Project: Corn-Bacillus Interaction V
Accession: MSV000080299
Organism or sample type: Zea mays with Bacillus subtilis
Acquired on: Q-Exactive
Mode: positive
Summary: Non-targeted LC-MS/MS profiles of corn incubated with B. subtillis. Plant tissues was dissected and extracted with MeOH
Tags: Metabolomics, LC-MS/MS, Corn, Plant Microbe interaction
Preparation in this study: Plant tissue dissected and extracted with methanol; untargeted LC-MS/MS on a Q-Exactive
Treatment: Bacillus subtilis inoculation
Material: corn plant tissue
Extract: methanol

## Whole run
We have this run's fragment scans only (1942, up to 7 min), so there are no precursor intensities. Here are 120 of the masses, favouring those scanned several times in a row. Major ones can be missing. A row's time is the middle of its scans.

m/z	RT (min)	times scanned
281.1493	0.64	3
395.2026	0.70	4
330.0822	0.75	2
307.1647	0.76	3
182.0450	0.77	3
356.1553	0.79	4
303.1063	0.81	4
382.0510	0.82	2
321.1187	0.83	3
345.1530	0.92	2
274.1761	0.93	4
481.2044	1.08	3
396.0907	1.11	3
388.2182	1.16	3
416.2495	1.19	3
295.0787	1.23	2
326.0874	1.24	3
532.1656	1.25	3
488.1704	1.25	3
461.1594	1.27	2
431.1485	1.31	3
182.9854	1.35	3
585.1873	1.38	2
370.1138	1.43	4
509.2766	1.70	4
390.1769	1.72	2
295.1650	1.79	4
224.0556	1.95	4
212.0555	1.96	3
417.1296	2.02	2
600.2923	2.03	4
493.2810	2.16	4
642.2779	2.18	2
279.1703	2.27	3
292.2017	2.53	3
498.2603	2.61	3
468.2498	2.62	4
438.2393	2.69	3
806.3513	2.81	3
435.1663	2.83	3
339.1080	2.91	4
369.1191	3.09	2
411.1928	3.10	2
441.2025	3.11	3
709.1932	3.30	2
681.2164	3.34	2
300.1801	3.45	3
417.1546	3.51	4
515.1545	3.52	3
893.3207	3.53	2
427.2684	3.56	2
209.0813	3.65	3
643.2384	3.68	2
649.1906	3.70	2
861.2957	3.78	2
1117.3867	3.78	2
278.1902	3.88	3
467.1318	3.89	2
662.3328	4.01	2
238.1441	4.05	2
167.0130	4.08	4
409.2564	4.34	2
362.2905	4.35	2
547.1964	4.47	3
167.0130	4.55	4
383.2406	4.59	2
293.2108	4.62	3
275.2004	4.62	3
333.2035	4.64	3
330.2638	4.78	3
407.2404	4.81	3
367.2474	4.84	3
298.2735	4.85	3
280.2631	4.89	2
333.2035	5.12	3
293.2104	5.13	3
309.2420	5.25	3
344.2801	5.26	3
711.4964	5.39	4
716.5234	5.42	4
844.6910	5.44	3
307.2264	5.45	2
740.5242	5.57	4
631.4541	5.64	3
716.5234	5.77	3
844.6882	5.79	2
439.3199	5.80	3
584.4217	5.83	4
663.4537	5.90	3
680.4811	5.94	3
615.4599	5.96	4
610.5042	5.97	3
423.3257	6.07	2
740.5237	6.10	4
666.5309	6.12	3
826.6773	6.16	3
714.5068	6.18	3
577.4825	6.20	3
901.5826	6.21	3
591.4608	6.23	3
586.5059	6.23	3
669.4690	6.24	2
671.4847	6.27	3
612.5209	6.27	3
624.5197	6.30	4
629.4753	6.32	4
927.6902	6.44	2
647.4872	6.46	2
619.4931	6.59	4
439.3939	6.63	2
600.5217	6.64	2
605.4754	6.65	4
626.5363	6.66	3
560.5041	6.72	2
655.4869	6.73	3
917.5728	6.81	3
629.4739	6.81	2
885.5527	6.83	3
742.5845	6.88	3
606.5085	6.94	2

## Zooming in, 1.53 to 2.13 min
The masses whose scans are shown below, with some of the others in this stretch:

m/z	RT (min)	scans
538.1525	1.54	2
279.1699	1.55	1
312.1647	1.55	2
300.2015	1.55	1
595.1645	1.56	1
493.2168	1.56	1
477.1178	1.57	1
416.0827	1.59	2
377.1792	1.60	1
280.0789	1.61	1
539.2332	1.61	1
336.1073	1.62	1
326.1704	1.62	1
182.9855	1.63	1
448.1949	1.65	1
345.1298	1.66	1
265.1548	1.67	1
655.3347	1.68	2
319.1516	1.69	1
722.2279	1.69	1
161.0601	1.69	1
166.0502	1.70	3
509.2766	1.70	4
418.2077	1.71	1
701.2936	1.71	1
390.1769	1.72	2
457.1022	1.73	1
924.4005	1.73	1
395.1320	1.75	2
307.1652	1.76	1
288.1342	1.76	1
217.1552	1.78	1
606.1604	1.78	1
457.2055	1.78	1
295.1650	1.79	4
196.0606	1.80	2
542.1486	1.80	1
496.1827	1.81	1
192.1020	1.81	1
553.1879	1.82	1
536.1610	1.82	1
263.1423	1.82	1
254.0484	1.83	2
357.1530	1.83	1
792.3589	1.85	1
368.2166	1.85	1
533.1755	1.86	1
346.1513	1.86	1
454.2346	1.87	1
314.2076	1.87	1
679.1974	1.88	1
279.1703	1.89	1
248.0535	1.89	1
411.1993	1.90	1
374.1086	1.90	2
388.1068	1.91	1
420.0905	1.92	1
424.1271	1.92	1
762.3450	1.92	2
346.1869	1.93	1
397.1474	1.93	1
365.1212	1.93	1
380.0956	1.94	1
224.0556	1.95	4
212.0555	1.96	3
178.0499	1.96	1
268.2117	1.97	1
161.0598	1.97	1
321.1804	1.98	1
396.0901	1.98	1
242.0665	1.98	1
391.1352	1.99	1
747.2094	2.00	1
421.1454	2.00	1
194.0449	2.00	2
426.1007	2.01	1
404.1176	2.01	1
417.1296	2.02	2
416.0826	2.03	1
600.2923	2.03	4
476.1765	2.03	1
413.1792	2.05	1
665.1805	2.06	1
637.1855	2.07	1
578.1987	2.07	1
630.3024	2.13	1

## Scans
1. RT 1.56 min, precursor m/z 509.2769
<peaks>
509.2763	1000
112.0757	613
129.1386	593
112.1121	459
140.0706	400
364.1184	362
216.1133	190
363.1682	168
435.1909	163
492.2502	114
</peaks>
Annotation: Ion C28H37N4O5+, likely [M+H]+ of C28H36N4O5; structure open. This scan alone may not settle the call.
Peak formulas, by exact mass: 509.2763 precursor | 492.2502 C28H34N3O5+ (NH3 lost) | 435.1909 C25H27N2O5+ (C3H10N2 lost) | 364.1184 C21H18NO5+ (C7H19N3 lost) | 363.1682 C17H23N4O5+ (C11H14 lost) | 216.1133 C12H14N3O+ | 140.0706 C7H10NO2+ | 129.1386 C7H17N2+ | 112.1121 C7H14N+ | 112.0757 C6H10NO+

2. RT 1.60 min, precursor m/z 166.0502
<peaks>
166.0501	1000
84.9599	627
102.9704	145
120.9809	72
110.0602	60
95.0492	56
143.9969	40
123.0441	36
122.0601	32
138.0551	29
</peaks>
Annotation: Probably not a sample metabolite as such: calcium adduct ion, CaC2H12N3O3+.

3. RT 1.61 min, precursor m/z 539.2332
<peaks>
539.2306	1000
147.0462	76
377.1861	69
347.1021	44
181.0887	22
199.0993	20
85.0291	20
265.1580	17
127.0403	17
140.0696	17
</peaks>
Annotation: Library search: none. No formula scored well. Low-mass fragments fit 85.0291 C4H5O2+.

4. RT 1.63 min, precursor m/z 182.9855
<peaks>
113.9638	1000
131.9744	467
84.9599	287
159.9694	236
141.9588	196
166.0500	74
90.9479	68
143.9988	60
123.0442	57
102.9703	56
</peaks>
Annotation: Likely inorganic or metal-containing ion.

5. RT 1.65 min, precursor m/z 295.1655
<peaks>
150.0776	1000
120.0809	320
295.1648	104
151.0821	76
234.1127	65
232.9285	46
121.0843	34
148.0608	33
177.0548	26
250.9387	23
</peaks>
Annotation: The ion is C15H23N2O4+. This scan alone may not settle the call.

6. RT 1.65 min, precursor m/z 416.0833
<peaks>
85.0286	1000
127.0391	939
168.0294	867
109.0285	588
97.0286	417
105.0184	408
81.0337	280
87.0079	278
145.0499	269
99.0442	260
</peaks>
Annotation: Ion C16H18NO12+, likely [M+H]+ of C16H17NO12; structure open.
Peak formulas, by exact mass: 168.0294 C7H6NO4+ | 145.0499 C6H9O4+ | 127.0391 C6H7O3+ | 109.0285 C6H5O2+ | 105.0184 C3H5O4+ | 99.0442 C5H7O2+ | 97.0286 C5H5O2+ | 87.0079 C3H3O3+ | 85.0286 C4H5O2+ | 81.0337 C5H5O+

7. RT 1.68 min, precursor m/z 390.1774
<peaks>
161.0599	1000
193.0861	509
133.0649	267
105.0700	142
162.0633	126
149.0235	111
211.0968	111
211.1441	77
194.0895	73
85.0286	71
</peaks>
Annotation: Putatively Syringin (C17H24O9, [M+NH4]+): COc1cc(C=CCO)cc(OC)c1OC1OC(CO)C(O)C(O)C1O Isomers are not excluded. Class: Organooxygen compounds.
Peak formulas, by exact mass: 211.0968 C11H15O4+ (C6H13NO5 lost) | 193.0861 C11H13O3+ (C6H15NO6 lost) | 161.0599 C10H9O2+ | 133.0649 C9H9O+ | 105.0700 C8H9+ | 85.0286 C4H5O2+

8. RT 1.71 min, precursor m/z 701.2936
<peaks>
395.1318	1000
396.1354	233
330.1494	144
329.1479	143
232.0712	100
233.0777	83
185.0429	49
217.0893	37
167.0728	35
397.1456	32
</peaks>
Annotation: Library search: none. Candidate ion formulas, none certain: C39H40F3N4O5+, score 0.58; C42H39F2N4O4+, score 0.40. The first would be C39H39F3N4O5 as [M+H]+. Assuming C39H40F3N4O5+: fragment formulas: 232.0712 C11H10N3O3+, 185.0429 C6H8F3O3+.

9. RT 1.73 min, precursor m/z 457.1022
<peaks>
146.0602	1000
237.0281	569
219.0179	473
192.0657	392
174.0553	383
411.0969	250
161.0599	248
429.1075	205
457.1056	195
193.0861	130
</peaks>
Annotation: Probably not a sample metabolite as such: calcium adduct ion, CaC17H22N4O7Na+.

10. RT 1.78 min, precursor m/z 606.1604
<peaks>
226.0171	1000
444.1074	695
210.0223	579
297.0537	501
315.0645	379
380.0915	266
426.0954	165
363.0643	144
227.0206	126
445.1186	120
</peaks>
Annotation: Best ion formula, uncertain: C23H32N3O14S+.
Peak formulas, by exact mass: 445.1186 C19H25O10S+ (C4H7N3O4 lost) | 444.1074 C17H22N3O9S+ (C6H10O5 lost) | 426.0954 C17H20N3O8S+ (C6H12O6 lost) | 380.0915 C16H18N3O6S+ | 363.0643 C16H15N2O6S+ | 226.0171 C9H8NO4S+ | 210.0223 C9H8NO3S+

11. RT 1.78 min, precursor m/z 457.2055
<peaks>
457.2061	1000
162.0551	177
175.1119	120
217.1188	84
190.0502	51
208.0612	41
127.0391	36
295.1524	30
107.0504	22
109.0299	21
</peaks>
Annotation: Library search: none. No formula scored well. Precursor loses C6H10O5 to 295.1524.

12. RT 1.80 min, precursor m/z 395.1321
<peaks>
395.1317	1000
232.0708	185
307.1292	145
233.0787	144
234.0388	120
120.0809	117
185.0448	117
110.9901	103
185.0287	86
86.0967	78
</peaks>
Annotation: Appears at about the same time as scan 7, and together they fit one molecule, C17H24O9, as [M+NH4]+ there and [M+Na]+ here. Going by this scan only: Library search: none. No formula scored well. Precursor loses C6H10O5 to 233.0787. Low-mass fragments fit 120.0809 C8H10N+, 86.0967 C5H12N+. Possible markers: 120.0809 (phenylalanine immonium), 86.0967 (leucine or isoleucine immonium).

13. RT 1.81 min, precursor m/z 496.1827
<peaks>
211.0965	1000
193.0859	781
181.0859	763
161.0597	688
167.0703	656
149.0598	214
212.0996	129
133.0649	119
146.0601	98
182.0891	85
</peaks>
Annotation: Best ion formula, uncertain: C23H30NO11+.
Peak formulas, by exact mass: 211.0965 C11H15O4+ | 193.0859 C11H13O3+ | 181.0859 C10H13O3+ | 167.0703 C9H11O3+ | 161.0597 C10H9O2+ | 149.0598 C9H9O2+ | 146.0601 C9H8NO+ | 133.0649 C9H9O+

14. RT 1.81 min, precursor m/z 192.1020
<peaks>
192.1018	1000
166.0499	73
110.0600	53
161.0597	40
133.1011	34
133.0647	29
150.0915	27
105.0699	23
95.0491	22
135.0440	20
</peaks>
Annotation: The ion is C11H14NO2+.
Peak formulas, by exact mass: 192.1018 precursor | 161.0597 C10H9O2+ (CH5N lost) | 150.0915 C9H12NO+ (C2H2O lost) | 135.0440 C8H7O2+ (C3H7N lost) | 133.1011 C10H13+ (CHNO2 lost) | 133.0647 C9H9O+ (C2H5NO lost) | 110.0600 C6H8NO+ (C5H6O lost) | 105.0699 C8H9+ (C3H5NO2 lost) | 95.0491 C6H7O+ (C5H7NO lost)

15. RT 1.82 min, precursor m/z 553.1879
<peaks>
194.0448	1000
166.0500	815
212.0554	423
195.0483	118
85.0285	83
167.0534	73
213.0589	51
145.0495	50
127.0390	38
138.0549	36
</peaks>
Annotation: Tentatively DIBOA dihexose, COc1ccc2c(c1)OC(OC1OC(CO)C(O)C(OC3OC(CO)C(O)C(O)C3O)C1O)C(=O)N2O or a related isomer (C21H29NO15, [M+NH4]+).
Peak formulas, by exact mass: 212.0554 C9H10NO5+ | 194.0448 C9H8NO4+ | 166.0500 C8H8NO3+ | 145.0495 C6H9O4+ | 85.0285 C4H5O2+
Chance of each structure for C21H29NO15 [M+NH4]+: DIBOA dihexose, COc1ccc2c(c1)OC(OC1OC(CO)C(O)C(OC3OC(CO)C(O)C(O)C3O)C1O)C(=O)N2O, p=26% | COc1ccc2c(c1)OC(OC1OC(CO)C(O)C(O)C1O)C(=O)N2OC1OC(CO)C(O)C(O)C1O, p=13% | COc1ccc2c(c1)OC(OC1OC(COC3OC(CO)C(O)C(O)C3O)C(O)C(O)C1O)C(=O)N2O (in silico), p=5% | COc1ccc2c(c1)OC(OC1OC(CO)C(OC3OC(CO)C(O)C(O)C3O)C(O)C1O)C(=O)N2O (in silico), p=3% | DIMBOA + O-Hex-Hex, COc1ccc2c(c1)OC(OC1OC(CO)C(O)C(O)C1OC1OC(CO)C(O)C(O)C1O)C(=O)N2O (in silico), p=3% | something else, p=50%

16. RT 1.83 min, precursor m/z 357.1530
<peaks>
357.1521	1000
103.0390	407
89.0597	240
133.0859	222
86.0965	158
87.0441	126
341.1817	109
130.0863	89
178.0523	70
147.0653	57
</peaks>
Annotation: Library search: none. No formula scored well. Low-mass fragments fit 103.0390 C4H7O3+, 89.0597 C4H9O2+, 87.0441 C4H7O2+, 86.0965 C5H12N+. Possible markers: 89.0597 (polyethylene glycol unit), 86.0965 (leucine or isoleucine immonium).

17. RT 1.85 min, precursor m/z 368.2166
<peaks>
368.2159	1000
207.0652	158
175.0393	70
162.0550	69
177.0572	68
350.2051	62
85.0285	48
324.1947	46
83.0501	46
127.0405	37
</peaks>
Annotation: Best ion formula, uncertain: C16H31N3NaO5+. Another ion of the same compound would help confirm this.

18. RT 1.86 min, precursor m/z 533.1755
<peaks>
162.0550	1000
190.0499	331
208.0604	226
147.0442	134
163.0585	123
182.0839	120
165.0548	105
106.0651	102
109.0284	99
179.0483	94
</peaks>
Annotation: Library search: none. Candidate ion formulas, none certain: C17H33N4O13S+, score 0.16. Low-mass fragments fit 106.0651 C7H8N+.

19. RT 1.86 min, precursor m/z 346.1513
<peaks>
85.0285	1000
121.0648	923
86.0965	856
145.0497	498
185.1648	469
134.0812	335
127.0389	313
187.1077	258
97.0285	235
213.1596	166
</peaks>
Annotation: Best ion formula, uncertain: C15H24NO8+. This scan alone may not settle the call.
Peak formulas, by exact mass: 145.0497 C6H9O4+ | 127.0389 C6H7O3+ | 121.0648 C8H9O+ | 97.0285 C5H5O2+ | 85.0285 C4H5O2+

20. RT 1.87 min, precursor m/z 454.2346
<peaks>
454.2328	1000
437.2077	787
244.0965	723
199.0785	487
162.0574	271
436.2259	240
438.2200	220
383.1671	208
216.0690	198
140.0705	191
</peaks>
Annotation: Best ion formula, uncertain: C25H32N3O5+.
Peak formulas, by exact mass: 454.2328 precursor | 437.2077 C25H29N2O5+ (NH3 lost) | 436.2259 C25H30N3O4+ (H2O lost) | 244.0965 C14H14NO3+ | 216.0690 C15H8N2+• | 140.0705 C7H10NO2+

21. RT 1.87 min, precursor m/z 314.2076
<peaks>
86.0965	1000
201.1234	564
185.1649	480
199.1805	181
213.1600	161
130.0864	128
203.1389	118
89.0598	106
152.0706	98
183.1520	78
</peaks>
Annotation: Ion C15H28N3O4+, likely [M+H]+ of C15H27N3O4; structure open.
Peak formulas, by exact mass: 213.1600 C11H21N2O2+ (C4H7NO2 lost) | 203.1389 C9H19N2O3+ (C6H9NO lost) | 201.1234 C9H17N2O3+ (C6H11NO lost) | 199.1805 C11H23N2O+ (C4H5NO3 lost) | 185.1649 C10H21N2O+ (C5H7NO3 lost) | 152.0706 C8H10NO2+ (C7H18N2O2 lost) | 130.0864 C6H12NO2+ (C9H16N2O2 lost) | 86.0965 C5H12N+

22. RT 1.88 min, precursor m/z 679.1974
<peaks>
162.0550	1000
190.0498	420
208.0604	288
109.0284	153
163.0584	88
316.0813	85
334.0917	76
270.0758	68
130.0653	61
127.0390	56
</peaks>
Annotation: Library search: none. No formula scored well. Low-mass fragments fit 130.0653 C9H8N+.

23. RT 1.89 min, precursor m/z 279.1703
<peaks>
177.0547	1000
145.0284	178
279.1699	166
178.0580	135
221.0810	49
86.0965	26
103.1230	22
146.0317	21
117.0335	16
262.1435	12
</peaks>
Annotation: Tentatively Feruloylcadaverine, COc1cc(C=CC(=O)NCCCCCN)ccc1O (C15H22N2O3, [M+H]+). Class: Cinnamic acids and derivatives.
Peak formulas, by exact mass: 279.1699 precursor | 177.0547 C10H9O3+ (C5H14N2 lost) | 145.0284 C9H5O2+
Chance of each structure for C15H22N2O3 [M+H]+: Feruloylcadaverine, COc1cc(C=CC(=O)NCCCCCN)ccc1O, p=68% | something else, p=32%

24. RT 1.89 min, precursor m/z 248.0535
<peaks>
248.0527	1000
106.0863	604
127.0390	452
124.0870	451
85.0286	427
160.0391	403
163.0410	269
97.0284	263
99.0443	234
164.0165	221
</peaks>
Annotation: Best ion formula, uncertain: C10H11NNaO5+. Another ion of the same compound would help confirm this.

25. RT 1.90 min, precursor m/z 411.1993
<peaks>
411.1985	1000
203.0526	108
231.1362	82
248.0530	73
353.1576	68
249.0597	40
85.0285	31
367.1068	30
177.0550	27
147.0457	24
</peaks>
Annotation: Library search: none. No formula scored well. Precursor loses C6H12O6 to 231.1362. Low-mass fragments fit 85.0285 C4H5O2+.

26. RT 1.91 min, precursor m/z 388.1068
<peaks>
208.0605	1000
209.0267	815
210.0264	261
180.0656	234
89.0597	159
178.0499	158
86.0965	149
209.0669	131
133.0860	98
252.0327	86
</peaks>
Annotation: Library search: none. Candidate ion formulas, none certain: C16H22NO8S+, score 0.30. Low-mass fragments fit 89.0597 C4H9O2+, 86.0965 C5H12N+. Possible markers: 89.0597 (polyethylene glycol unit).

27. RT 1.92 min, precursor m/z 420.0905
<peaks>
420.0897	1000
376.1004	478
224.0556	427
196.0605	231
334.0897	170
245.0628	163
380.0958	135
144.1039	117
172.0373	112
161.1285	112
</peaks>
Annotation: Ion C17H19NNaO10+, likely [M+Na]+ of C17H19NO10; structure open. This scan alone may not settle the call.
Peak formulas, by exact mass: 420.0897 precursor | 376.1004 C16H19NNaO8+ (CO2 lost) | 334.0897 C14H17NNaO7+ (C3H2O3 lost) | 245.0628 C8H14NaO7+ (C9H5NO3 lost) | 224.0556 C10H10NO5+ (C7H9NaO5 lost) | 196.0605 C9H10NO4+ | 172.0373 C8H7NNaO2+
Chance of each structure for C17H19NO10 [M+Na]+: O=C(O)CC(=O)OCC1OC(OC2C(O)=Nc3ccccc32)C(O)C(O)C1O (in silico), p=11% | O=C(O)CC(=O)OCC1OC(Oc2cc3cc[nH]c3cc2O)C(O)C(O)C1O, p=3% | something else, p=86%

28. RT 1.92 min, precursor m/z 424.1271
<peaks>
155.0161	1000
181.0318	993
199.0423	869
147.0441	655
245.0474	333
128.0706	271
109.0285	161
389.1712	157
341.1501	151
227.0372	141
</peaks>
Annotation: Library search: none. No formula scored well.

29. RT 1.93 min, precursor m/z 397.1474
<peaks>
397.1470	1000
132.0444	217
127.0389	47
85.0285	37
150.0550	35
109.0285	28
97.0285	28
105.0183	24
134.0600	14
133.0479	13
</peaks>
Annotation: Best ion formula, uncertain: C17H26NaO9+. This scan alone may not settle the call.

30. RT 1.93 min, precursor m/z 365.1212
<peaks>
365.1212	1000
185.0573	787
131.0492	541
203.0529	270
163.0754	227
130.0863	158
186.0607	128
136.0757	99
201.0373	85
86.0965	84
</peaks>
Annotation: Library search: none. No formula scored well. Precursor loses C6H12O6 to 185.0573. Low-mass fragments fit 86.0965 C5H12N+.

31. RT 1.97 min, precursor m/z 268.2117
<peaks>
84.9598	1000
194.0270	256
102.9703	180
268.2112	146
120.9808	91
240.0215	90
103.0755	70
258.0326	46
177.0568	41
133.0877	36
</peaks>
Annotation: Best ion formula, uncertain: C12H30NO5+. This scan alone may not settle the call. Some main peaks are unassigned, so the spectrum may be mixed.

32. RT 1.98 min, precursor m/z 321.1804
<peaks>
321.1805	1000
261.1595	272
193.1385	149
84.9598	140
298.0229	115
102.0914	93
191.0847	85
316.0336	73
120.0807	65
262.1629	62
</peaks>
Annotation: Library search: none. No formula scored well. Precursor loses C2H4O2 to 261.1595. Low-mass fragments fit 120.0807 C8H10N+. Possible markers: 120.0807 (phenylalanine immonium).

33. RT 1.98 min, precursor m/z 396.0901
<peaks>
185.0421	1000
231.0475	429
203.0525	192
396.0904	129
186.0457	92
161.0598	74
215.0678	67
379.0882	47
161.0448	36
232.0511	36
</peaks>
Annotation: [M+Na]+ of C15H19NO10; probably DIMBOA + O-Hex, COc1ccc2c(c1)OC(OC1OC(CO)C(O)C(O)C1O)C(=O)N2O or a near isomer.
Peak formulas, by exact mass: 396.0904 precursor | 231.0475 C7H12NaO7+ (C8H7NO3 lost) | 215.0678 C11H12NaO3+ (C4H7NO7 lost) | 203.0525 C6H12NaO6+ (C9H7NO4 lost) | 185.0421 C6H10NaO5+ | 161.0598 C10H9O2+

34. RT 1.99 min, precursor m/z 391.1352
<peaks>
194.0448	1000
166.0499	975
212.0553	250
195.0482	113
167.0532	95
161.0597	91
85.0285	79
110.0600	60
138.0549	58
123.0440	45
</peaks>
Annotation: Appears at about the same time as scan 33, and the two masses fit one molecule, C15H19NO10, as [M+Na]+ there and [M+NH4]+ here. DIMBOA + O-Hex, COc1ccc2c(c1)OC(OC1OC(CO)C(O)C(O)C1O)C(=O)N2O or a close isomer (C15H19NO10, [M+NH4]+).
Peak formulas, by exact mass: 212.0553 C9H10NO5+ (C6H13NO5 lost) | 194.0448 C9H8NO4+ (C6H15NO6 lost) | 166.0499 C8H8NO3+ | 161.0597 C10H9O2+ | 138.0549 C7H8NO2+ | 123.0440 C7H7O2+ | 110.0600 C6H8NO+ | 85.0285 C4H5O2+

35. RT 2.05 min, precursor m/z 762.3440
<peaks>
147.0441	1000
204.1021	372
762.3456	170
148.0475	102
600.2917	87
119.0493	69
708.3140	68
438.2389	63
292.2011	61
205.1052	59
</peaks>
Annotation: Ion C37H52N3O14+, likely [M+H]+ of C37H51N3O14; structure open.
Peak formulas, by exact mass: 762.3456 precursor | 708.3140 C37H46N3O11+ (3 H2O lost) | 600.2917 C31H42N3O9+ (C6H10O5 lost) | 438.2389 C25H32N3O4+ | 292.2011 C16H26N3O2+ | 204.1021 C12H14NO2+ | 147.0441 C9H7O2+ | 119.0493 C8H7O+
Chance of each structure for C37H51N3O14 [M+H]+: O=C(C=Cc1ccc(OC2OC(CO)C(O)C(O)C2O)cc1)NCCCCNCCCNC(=O)C=Cc1ccc(OC2OC(CO)C(O)C(O)C2O)cc1 (in silico), p=13% | something else, p=87%

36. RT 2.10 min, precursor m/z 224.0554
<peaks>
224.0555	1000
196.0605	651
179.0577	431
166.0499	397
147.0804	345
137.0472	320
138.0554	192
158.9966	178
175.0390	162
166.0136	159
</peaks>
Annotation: Best ion formula, uncertain: C10H10NO5+.
Peak formulas, by exact mass: 224.0555 precursor | 196.0605 C9H10NO4+ (CO lost) | 179.0577 C9H9NO3+• | 166.0499 C8H8NO3+ (C2H2O2 lost) | 166.0136 C7H4NO4+ (C3H6O lost) | 138.0554 C7H8NO2+ (C3H2O3 lost) | 137.0472 C7H7NO2+•

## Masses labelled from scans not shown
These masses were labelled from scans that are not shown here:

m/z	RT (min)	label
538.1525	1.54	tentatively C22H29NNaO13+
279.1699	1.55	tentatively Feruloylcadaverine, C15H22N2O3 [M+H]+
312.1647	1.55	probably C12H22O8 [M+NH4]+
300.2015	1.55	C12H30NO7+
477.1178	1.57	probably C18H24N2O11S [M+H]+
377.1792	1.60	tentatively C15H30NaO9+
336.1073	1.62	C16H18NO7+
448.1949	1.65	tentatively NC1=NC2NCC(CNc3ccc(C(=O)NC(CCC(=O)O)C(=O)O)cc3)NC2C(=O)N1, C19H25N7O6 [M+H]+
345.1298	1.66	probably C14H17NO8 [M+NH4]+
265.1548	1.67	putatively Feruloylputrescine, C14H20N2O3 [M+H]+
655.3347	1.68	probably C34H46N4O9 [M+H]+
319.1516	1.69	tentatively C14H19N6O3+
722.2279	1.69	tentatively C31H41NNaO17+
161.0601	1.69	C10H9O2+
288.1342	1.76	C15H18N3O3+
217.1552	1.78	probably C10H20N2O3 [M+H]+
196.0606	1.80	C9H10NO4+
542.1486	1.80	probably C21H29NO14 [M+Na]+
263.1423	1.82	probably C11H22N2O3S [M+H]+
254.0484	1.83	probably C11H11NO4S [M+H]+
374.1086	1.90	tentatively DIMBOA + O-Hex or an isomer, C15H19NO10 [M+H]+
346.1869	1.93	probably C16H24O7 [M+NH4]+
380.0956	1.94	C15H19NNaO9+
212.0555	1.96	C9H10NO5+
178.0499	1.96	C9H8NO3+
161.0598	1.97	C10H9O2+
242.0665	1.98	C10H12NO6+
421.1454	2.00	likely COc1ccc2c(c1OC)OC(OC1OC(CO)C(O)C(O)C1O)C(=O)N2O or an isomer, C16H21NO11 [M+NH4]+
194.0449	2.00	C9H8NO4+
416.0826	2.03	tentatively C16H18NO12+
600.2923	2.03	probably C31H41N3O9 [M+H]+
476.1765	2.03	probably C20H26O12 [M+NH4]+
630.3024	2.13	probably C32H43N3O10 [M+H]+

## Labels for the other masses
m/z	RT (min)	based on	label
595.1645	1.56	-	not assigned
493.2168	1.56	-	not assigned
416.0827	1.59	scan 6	probably C16H17NO12 [M+H]+
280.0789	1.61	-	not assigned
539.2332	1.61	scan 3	not assigned
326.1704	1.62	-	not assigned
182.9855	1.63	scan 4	probably an inorganic or metal-containing ion
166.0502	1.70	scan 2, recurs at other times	probably a calcium adduct ion (perhaps background, or a peak's tail)
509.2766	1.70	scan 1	probably C28H36N4O5 [M+H]+
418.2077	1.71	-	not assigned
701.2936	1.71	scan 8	not assigned
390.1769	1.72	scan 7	putatively Syringin or an isomer, C17H24O9 [M+NH4]+
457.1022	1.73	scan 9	probably a calcium adduct ion
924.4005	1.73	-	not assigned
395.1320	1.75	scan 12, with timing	probably [M+Na]+ of the molecule that gives 390.1769 (putatively Syringin or an isomer)
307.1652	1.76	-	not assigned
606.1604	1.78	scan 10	tentatively C23H32N3O14S+
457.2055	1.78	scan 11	not assigned
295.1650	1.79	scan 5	probably C15H23N2O4+
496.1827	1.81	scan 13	tentatively C23H30NO11+
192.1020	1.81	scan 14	C11H14NO2+
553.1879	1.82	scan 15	tentatively DIBOA dihexose or an isomer, C21H29NO15 [M+NH4]+
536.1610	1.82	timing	probably [M+H]+ of the molecule that gives 553.1879 (tentatively DIBOA dihexose or an isomer)
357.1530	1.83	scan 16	not assigned
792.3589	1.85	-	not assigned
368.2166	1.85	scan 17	tentatively C16H31N3NaO5+
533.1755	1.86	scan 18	not assigned
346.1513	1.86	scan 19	tentatively C15H24NO8+
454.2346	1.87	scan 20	tentatively C25H32N3O5+
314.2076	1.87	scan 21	probably C15H27N3O4 [M+H]+
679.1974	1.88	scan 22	not assigned
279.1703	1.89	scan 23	tentatively Feruloylcadaverine, C15H22N2O3 [M+H]+
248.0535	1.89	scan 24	tentatively C10H11NNaO5+
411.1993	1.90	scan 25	not assigned
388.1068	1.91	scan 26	not assigned
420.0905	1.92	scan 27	probably C17H19NO10 [M+Na]+
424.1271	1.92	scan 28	not assigned
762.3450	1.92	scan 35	probably C37H51N3O14 [M+H]+
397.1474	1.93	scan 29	tentatively C17H26NaO9+
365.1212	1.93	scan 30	not assigned
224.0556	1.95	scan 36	tentatively C10H10NO5+
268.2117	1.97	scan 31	tentatively C12H30NO5+ (the spectrum may be mixed)
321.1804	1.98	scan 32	not assigned
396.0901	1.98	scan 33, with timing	probably [M+Na]+ of the molecule that gives 391.1352 (DIMBOA + O-Hex or an isomer)
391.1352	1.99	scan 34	DIMBOA + O-Hex or an isomer, C15H19NO10 [M+NH4]+
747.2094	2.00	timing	probably [2M+H]+ of the molecule that gives 391.1352 (DIMBOA + O-Hex or an isomer)
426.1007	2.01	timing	probably [M+Na]+ of the molecule that gives 421.1454 (C16H21NO11)
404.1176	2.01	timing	probably [M+H]+ of the molecule that gives 421.1454 (C16H21NO11)
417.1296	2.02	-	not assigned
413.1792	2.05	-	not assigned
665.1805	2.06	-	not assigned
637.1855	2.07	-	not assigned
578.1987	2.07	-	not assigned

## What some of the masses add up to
- At 1.72 min, 2 masses probably come from one molecule, putatively Syringin or an isomer (C17H24O9): 390.1769 [M+NH4]+ and 395.1320 [M+Na]+.
- At 1.82 min, 2 masses probably come from one molecule, tentatively DIBOA dihexose or an isomer (C21H29NO15): 553.1879 [M+NH4]+ and 536.1610 [M+H]+.
- At 1.99 min, 3 masses probably come from one molecule, DIMBOA + O-Hex or an isomer (C15H19NO10): 391.1352 [M+NH4]+, 396.0901 [M+Na]+ and 747.2094 [2M+H]+.
- At 2.00 min, 3 masses probably come from one molecule, likely COc1ccc2c(c1OC)OC(OC1OC(CO)C(O)C(O)C1O)C(=O)N2O or an isomer (C16H21NO11): 421.1454 [M+NH4]+, 404.1176 [M+H]+ and 426.1007 [M+Na]+.